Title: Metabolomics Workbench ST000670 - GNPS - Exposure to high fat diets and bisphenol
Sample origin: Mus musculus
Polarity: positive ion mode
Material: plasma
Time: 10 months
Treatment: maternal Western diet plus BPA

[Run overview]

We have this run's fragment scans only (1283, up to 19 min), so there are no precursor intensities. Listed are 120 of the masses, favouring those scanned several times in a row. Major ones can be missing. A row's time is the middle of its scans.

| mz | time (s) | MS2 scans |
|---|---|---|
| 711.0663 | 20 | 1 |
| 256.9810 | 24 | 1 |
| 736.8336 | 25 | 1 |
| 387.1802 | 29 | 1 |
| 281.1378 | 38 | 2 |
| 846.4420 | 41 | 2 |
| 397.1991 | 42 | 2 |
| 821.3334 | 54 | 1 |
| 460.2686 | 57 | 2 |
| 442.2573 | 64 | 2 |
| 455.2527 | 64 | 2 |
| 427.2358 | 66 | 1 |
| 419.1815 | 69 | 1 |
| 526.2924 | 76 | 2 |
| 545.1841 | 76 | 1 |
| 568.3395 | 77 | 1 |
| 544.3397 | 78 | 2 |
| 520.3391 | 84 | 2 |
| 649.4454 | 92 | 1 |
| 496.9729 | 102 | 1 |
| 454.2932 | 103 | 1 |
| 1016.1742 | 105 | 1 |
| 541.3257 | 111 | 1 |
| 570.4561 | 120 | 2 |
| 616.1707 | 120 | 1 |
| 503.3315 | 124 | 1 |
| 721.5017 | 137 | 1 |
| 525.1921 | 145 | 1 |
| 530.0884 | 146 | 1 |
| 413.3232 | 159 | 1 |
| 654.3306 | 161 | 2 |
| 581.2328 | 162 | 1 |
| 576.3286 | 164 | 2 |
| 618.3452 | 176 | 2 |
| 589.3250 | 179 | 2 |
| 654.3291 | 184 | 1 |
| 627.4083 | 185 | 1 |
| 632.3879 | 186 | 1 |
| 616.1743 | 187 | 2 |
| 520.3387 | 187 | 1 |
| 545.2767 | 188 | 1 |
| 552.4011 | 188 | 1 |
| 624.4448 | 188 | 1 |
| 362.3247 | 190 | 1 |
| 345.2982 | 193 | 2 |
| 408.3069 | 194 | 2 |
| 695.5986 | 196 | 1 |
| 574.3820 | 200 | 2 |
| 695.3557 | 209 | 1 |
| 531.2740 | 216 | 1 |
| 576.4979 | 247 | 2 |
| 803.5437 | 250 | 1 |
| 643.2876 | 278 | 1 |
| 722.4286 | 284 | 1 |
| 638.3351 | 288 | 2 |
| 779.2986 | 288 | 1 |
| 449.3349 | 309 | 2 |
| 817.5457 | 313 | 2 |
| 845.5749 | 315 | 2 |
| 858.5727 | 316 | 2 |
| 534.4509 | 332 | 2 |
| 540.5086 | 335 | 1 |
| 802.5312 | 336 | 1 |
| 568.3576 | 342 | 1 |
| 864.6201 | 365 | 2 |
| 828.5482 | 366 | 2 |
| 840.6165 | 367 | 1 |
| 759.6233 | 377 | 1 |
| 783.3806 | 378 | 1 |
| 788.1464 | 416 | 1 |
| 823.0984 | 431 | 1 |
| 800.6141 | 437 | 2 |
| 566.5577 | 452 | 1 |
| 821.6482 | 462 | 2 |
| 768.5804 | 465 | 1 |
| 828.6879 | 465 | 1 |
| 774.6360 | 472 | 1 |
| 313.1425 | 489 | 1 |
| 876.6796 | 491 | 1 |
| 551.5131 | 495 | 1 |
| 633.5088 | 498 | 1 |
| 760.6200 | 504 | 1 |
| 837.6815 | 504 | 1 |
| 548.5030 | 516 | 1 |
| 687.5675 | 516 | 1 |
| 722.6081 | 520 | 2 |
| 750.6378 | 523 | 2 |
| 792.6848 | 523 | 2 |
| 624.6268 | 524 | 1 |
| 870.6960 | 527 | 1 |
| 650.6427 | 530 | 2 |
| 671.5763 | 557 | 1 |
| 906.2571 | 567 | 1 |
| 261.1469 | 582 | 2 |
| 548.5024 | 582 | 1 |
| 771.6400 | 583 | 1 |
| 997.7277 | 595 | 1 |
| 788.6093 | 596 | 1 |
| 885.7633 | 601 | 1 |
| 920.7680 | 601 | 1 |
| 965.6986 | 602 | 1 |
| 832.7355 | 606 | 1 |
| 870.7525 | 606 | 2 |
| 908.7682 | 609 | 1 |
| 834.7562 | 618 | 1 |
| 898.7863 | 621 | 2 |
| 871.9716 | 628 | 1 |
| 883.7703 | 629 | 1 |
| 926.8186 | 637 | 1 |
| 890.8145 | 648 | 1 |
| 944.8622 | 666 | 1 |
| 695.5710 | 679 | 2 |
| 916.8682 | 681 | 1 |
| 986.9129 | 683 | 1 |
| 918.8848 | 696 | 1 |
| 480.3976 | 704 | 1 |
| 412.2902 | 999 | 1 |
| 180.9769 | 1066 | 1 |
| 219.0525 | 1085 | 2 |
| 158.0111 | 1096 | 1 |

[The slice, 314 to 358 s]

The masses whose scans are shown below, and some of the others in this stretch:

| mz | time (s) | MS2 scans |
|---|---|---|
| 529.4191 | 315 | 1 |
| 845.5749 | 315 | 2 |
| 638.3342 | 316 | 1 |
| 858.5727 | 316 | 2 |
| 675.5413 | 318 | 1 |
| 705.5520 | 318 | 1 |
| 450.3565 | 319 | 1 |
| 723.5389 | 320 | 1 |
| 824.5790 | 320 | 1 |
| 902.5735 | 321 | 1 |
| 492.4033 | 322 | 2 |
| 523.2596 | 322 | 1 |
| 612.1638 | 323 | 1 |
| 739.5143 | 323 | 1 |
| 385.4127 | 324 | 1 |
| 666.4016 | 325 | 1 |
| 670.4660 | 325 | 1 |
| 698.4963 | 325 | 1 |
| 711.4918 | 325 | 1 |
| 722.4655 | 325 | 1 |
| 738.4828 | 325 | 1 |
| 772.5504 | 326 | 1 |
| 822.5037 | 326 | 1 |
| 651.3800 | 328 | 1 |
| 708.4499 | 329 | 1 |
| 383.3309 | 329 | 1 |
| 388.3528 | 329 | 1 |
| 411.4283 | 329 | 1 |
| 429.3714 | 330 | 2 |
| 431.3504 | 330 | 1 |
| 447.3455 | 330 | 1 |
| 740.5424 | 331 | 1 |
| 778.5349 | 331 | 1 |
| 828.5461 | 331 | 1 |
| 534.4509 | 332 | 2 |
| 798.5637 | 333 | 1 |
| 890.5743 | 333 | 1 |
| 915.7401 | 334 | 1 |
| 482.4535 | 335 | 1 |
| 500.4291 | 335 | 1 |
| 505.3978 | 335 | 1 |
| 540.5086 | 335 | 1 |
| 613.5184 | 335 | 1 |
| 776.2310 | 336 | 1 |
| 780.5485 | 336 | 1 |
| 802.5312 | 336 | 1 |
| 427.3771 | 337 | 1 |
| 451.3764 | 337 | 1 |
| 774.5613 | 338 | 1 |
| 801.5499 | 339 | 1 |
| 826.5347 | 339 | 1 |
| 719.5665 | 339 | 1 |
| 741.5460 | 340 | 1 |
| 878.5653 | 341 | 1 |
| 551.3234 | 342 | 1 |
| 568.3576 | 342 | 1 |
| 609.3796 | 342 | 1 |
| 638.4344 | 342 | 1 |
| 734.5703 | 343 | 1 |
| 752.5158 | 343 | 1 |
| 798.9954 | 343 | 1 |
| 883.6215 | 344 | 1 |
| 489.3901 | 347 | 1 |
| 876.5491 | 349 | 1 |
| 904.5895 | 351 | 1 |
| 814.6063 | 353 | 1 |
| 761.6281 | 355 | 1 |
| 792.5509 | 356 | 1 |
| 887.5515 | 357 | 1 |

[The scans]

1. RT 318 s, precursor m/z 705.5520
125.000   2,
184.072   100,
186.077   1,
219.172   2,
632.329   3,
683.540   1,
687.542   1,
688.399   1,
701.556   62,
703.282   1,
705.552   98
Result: Likely formula C38H77N2O7P ([M+H]+, ion C38H78N2O7P+).

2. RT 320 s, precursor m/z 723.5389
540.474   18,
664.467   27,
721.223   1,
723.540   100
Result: A weak lead: SM 34:2;O2, C39H77N2O6P, [M+Na]+.

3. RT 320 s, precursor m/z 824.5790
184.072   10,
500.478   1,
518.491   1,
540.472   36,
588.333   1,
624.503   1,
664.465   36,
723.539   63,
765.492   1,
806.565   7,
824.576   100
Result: Losses from the precursor: H2O to 806.565. Best ion formula, uncertain: C46H83NO9P+.

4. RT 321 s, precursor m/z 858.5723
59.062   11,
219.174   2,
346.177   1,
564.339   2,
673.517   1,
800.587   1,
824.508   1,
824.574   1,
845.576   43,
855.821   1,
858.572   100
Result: Best ion formula, uncertain: C50H76N5O7+. Another ion of the same compound would help confirm this.

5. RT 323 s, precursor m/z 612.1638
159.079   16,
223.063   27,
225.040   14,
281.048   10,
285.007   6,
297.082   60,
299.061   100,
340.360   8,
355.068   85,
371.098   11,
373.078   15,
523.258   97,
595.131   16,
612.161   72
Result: Likely siloxane background ion.

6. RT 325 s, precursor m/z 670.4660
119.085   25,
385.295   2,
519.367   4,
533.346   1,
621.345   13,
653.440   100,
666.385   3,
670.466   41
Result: Losses from the precursor: NH3 to 653.440. Fragments: 653.440 C40H61O7+, 519.367 C31H51O6+, 119.085 C9H11+. Likely formula C40H60O7 ([M+NH4]+, ion C40H64NO7+).

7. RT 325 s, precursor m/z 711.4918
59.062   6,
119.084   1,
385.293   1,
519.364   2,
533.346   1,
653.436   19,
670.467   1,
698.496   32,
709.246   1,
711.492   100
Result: Best ion formula, uncertain: C42H67N2O7+. Another ion of the same compound would help confirm this.

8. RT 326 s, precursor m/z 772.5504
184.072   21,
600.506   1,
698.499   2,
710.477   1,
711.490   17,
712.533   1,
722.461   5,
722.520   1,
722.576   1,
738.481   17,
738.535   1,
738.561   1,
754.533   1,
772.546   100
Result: Probably PC 34:3;O, C42H78NO9P, as [M+H]+.

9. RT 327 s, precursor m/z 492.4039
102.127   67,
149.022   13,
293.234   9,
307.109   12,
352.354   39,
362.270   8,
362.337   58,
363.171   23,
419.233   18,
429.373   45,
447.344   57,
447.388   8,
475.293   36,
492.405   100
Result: Losses from the precursor: C2H7N to 447.344. Best ion formula, uncertain: C30H54NO4+. This spectrum alone may not be enough to confirm it.

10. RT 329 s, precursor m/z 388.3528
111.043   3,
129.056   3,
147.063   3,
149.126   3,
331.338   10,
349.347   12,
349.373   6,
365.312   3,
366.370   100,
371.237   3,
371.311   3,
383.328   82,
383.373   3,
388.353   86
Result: Best ion formula, uncertain: C24H47NNaO+. Another ion of the same compound would help confirm this. Some main peaks are unassigned, so the spectrum may be mixed.

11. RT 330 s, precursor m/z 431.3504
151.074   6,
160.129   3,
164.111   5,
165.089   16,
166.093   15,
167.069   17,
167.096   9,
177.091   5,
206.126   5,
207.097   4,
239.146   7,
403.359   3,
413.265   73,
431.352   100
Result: Best ion formula, uncertain: C28H47O3+. A better scan would help confirm this.

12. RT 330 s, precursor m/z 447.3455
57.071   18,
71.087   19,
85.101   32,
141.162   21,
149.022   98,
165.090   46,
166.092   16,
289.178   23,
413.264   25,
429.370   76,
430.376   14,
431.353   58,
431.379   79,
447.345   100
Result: Fragment formulas: 289.178 C18H25O3+, 165.090 C10H13O2+, 149.022 C8H5O3+, 85.101 C6H13+. Likely formula C28H46O4 ([M+H]+, ion C28H47O4+).

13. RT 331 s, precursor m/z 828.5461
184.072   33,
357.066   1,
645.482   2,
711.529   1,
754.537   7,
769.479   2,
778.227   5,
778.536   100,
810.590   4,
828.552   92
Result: Best ion formula, uncertain: C48H79NO8P+.

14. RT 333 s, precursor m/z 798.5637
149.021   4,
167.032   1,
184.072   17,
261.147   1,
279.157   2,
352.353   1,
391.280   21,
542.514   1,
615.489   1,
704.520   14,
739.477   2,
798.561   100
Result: Probably PC 36:4;O, C44H80NO9P, as [M+H]+.

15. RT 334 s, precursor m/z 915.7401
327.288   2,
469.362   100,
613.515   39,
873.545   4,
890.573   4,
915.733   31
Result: Best ion formula, uncertain: C58H100NaO6+. A better scan would help confirm this.

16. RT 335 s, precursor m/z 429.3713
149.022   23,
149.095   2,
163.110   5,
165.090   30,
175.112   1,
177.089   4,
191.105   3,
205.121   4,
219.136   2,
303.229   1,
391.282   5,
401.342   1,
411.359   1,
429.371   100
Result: Best ion formula, uncertain: C29H49O2+. Class: Prenol lipids. A better scan would help confirm this.
Structure candidates, most likely first:
- Cc1c(C)c2c(c(C)c1O)CCC(C)(C=CCC(C)CCCC(C)CCCC(C)C)O2 as [M+H]+ (0.20)
- 13-hydroxy-alpha-tocopherol, Cc1c(C)c2c(c(C)c1O)CCC(C)(CCCC(C)CCCC(C)CCCC(C)CO)O2 as [M+H-H2O]+ (0.04)
- C=C(C)C(CCC(C)CCCC(C)C)CCC1(C)CCc2c(C)c(O)c(C)c(C)c2O1 as [M+H]+ (0.03)
- Cc1c(C)c2c(c(C)c1O)CCC(C)(CCCC(C)CCCC(C)CCCC(C)(C)O)O2 as [M+H-H2O]+ (0.03)
- none of these (0.70)

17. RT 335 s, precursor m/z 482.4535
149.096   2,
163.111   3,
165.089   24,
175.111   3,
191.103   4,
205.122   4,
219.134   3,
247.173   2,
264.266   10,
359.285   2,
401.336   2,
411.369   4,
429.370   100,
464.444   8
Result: Assigned product ions: 464.444 C30H58NO2+, 165.089 C10H13O2+. Ion formula C30H60NO3+; adduct and structure open. Some main peaks are unassigned, so the spectrum may be mixed.

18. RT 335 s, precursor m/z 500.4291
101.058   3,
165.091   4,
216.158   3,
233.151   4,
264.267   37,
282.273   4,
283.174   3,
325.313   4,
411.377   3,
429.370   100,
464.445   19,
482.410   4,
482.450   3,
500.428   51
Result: Tentative formulas, best first: C29H58NO5+ 0.57. If C29H58NO5+: assigned ions: 429.370 C29H49O2+, 264.267 C18H34N+, 165.091 C10H13O2+. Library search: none.

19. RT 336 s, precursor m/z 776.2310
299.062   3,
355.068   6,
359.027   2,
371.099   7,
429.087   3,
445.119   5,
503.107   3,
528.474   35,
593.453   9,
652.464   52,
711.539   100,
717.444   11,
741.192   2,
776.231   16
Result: Likely siloxane background ion. A better scan would help confirm this.

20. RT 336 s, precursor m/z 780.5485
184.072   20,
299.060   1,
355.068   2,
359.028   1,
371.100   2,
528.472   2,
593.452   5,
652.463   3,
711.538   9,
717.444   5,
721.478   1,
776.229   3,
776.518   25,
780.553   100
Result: Best ion formula, uncertain: C44H79NO8P+.

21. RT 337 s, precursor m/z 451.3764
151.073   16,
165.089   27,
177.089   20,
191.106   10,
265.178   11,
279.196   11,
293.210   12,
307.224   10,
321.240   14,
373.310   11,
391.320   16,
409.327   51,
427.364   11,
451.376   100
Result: Losses from the precursor: C3H6 to 409.327. Formula: undetermined. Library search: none.

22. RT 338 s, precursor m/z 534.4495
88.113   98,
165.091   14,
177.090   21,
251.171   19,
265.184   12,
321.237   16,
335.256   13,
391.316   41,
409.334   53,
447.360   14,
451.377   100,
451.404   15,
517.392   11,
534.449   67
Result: Best ion formula, uncertain: C33H60NO4+. A better scan would help confirm this.

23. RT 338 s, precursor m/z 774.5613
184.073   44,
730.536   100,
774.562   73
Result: A weak lead: PC 34:2;O, C42H80NO9P, [M+H]+.

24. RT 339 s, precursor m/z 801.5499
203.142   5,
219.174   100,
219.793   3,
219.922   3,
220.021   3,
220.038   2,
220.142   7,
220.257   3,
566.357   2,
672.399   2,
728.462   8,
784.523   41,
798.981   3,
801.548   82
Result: Losses from the precursor: NH3 to 784.523. Peaks explained: 784.523 C48H70N3O6+, 728.462 C44H62N3O6+, 219.174 C15H23O+, 203.142 C14H19O+. [M+NH4]+ of C48H69N3O6; best candidate, uncertain: Irganox 3114, CC(C)(C)c1cc(Cn2c(=O)n(Cc3cc(C(C)(C)C)c(O)c(C(C)(C)C)c3)c(=O)n(Cc3cc(C(C)(C)C)c(O)c(C(C)(C)C)c3)c2=O)cc(C(C)(C)C)c1O. Class: Benzene and substituted derivatives.
Structure candidates for C48H69N3O6 [M+NH4]+, most likely first:
- Irganox 3114, CC(C)(C)c1cc(Cn2c(=O)n(Cc3cc(C(C)(C)C)c(O)c(C(C)(C)C)c3)c(=O)n(Cc3cc(C(C)(C)C)c(O)c(C(C)(C)C)c3)c2=O)cc(C(C)(C)C)c1O (0.66)
- none of these (0.34)

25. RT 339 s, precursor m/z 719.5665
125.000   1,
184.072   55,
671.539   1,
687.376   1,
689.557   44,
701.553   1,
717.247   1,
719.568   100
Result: Losses from the precursor: CH2O to 689.557. Likely formula C39H79N2O7P ([M+H]+, ion C39H80N2O7P+).

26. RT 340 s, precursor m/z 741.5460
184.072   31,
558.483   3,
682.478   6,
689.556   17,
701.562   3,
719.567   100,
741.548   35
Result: Elutes with scan 25, and together they fit one molecule, C39H79N2O7P, as [M+H]+ there and [M+Na]+ here. That would make the ion C39H79N2NaO7P+.

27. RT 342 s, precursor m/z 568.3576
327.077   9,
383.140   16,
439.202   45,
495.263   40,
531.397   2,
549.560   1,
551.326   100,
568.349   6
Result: Likely formula C34H47O4P ([M+NH4]+, ion C34H51NO4P+).
Structure candidates for C34H47O4P [M+NH4]+, most likely first:
- bis(2,4-ditert-butylphenyl) phenyl phosphate, CC(C)(C)c1ccc(OP(=O)(Oc2ccccc2)Oc2ccc(C(C)(C)C)cc2C(C)(C)C)c(C(C)(C)C)c1 (0.22)
- CC(C)(C)c1ccc(OP(=O)(Oc2ccc(C(C)(C)C)cc2)Oc2ccc(C(C)(C)C)cc2C(C)(C)C)cc1 (in silico) (0.12)
- none of these (0.66)

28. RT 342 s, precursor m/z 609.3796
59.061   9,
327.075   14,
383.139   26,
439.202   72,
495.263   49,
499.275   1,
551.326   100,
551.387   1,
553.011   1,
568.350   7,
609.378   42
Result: Best ion formula, uncertain: C36H54N2O4P+. Another ion of the same compound would help confirm this.

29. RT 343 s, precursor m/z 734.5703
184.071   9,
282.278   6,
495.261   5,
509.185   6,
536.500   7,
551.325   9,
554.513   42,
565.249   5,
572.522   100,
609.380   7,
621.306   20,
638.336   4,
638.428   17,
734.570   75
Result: Tentative formulas, best first: C40H81NO8P+ 0.46. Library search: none.

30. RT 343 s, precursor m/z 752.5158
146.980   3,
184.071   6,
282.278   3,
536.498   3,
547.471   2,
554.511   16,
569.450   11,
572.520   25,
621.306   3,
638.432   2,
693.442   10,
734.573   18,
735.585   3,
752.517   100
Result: Losses from the precursor: C3H9N to 693.442. Assigned ions: 693.442 C37H67NaO8P+, 572.520 C34H70NO5+, 554.511 C34H68NO4+, 536.498 C32H67NNaO3+, 282.278 C18H36NO+, 146.980 C2H5NaO4P+. Probably PC 32:2, C40H76NO8P, as [M+Na]+.

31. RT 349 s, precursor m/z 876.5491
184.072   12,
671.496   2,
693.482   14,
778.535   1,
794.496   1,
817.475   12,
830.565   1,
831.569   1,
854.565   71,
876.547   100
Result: Losses from the precursor: C3H9N to 817.475. Best ion formula, uncertain: C50H80NNaO8P+. A better scan would help confirm this.

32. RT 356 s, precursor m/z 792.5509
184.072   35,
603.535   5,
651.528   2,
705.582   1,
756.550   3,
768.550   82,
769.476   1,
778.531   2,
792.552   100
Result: Best ion formula, uncertain: C45H79NO8P+. A better scan would help confirm this.

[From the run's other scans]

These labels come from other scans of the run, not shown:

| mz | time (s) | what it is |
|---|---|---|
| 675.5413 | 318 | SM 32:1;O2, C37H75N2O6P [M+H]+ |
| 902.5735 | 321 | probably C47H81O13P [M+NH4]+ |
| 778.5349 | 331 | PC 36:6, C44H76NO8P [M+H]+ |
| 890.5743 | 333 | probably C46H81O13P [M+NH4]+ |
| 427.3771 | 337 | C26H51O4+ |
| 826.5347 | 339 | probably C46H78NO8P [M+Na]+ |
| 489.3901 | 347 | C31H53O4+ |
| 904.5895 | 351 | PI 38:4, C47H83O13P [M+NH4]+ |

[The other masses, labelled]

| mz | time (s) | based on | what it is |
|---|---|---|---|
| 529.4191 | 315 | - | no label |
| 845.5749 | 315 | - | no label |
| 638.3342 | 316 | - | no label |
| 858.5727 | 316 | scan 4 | tentatively C50H76N5O7+ |
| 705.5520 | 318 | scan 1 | probably C38H77N2O7P [M+H]+ |
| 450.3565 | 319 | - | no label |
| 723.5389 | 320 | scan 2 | tentatively SM 34:2;O2, C39H77N2O6P [M+Na]+ |
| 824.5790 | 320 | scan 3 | tentatively C46H83NO9P+ |
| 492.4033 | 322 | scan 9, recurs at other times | tentatively C30H54NO4+ (perhaps background, or a peak's tail) |
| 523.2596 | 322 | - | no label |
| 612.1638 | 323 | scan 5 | probably a siloxane background ion |
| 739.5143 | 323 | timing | probably [M+K]+ of the molecule that gives 723.5389 (tentatively SM 34:2;O2) |
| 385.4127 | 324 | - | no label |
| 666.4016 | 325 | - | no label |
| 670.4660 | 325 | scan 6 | probably C40H60O7 [M+NH4]+ |
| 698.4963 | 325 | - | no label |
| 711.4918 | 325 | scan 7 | tentatively C42H67N2O7+ |
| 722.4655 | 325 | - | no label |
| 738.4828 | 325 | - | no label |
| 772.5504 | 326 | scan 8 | likely PC 34:3;O, C42H78NO9P [M+H]+ |
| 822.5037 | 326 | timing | probably [M+2Na-H]+ of the molecule that gives 778.5349 (PC 36:6) |
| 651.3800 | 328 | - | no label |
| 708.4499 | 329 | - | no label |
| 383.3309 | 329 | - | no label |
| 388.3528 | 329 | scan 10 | tentatively C24H47NNaO+ (the spectrum may be mixed) |
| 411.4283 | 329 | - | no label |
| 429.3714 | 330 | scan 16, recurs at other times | tentatively C29H49O2+ (perhaps background, or a peak's tail) |
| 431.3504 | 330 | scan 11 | tentatively C28H47O3+ |
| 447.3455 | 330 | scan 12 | probably C28H46O4 [M+H]+ |
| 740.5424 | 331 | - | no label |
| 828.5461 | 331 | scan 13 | tentatively C48H79NO8P+ |
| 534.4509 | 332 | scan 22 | tentatively C33H60NO4+ |
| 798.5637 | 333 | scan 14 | likely PC 36:4;O, C44H80NO9P [M+H]+ |
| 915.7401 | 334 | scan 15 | tentatively C58H100NaO6+ |
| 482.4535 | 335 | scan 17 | probably C30H60NO3+ (the spectrum may be mixed) |
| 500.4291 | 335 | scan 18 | no label |
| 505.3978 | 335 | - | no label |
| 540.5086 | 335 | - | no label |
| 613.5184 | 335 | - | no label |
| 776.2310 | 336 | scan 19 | probably a siloxane background ion |
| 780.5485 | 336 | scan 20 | tentatively C44H79NO8P+ |
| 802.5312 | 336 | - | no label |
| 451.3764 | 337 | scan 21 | no label |
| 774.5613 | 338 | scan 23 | tentatively PC 34:2;O, C42H80NO9P [M+H]+ |
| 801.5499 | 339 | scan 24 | tentatively Irganox 3114, C48H69N3O6 [M+NH4]+, usually a lab contaminant |
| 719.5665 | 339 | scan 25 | probably C39H79N2O7P [M+H]+ |
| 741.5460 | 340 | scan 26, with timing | probably [M+Na]+ of the molecule that gives 719.5665 (C39H79N2O7P) |
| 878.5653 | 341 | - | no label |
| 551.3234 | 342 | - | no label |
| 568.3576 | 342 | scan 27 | probably C34H47O4P [M+NH4]+ |
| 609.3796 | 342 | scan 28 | tentatively C36H54N2O4P+ |
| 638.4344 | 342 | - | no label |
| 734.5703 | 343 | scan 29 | no label |
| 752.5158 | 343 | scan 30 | likely PC 32:2, C40H76NO8P [M+Na]+ |
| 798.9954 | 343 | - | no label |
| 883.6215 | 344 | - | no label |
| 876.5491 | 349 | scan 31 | tentatively C50H80NNaO8P+ |
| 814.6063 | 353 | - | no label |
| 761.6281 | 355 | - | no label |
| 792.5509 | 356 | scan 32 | tentatively C45H79NO8P+ |
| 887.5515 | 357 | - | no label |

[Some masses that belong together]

- At 320 s, 2 masses probably come from one molecule, tentatively SM 34:2;O2 (C39H77N2O6P): 723.5389 [M+Na]+ and 739.5143 [M+K]+.
- At 331 s, 2 masses probably come from one molecule, PC 36:6 (C44H76NO8P): 778.5349 [M+H]+ and 822.5037 [M+2Na-H]+.
- At 339 s, 2 masses probably come from one molecule, C39H79N2O7P: 719.5665 [M+H]+ and 741.5460 [M+Na]+.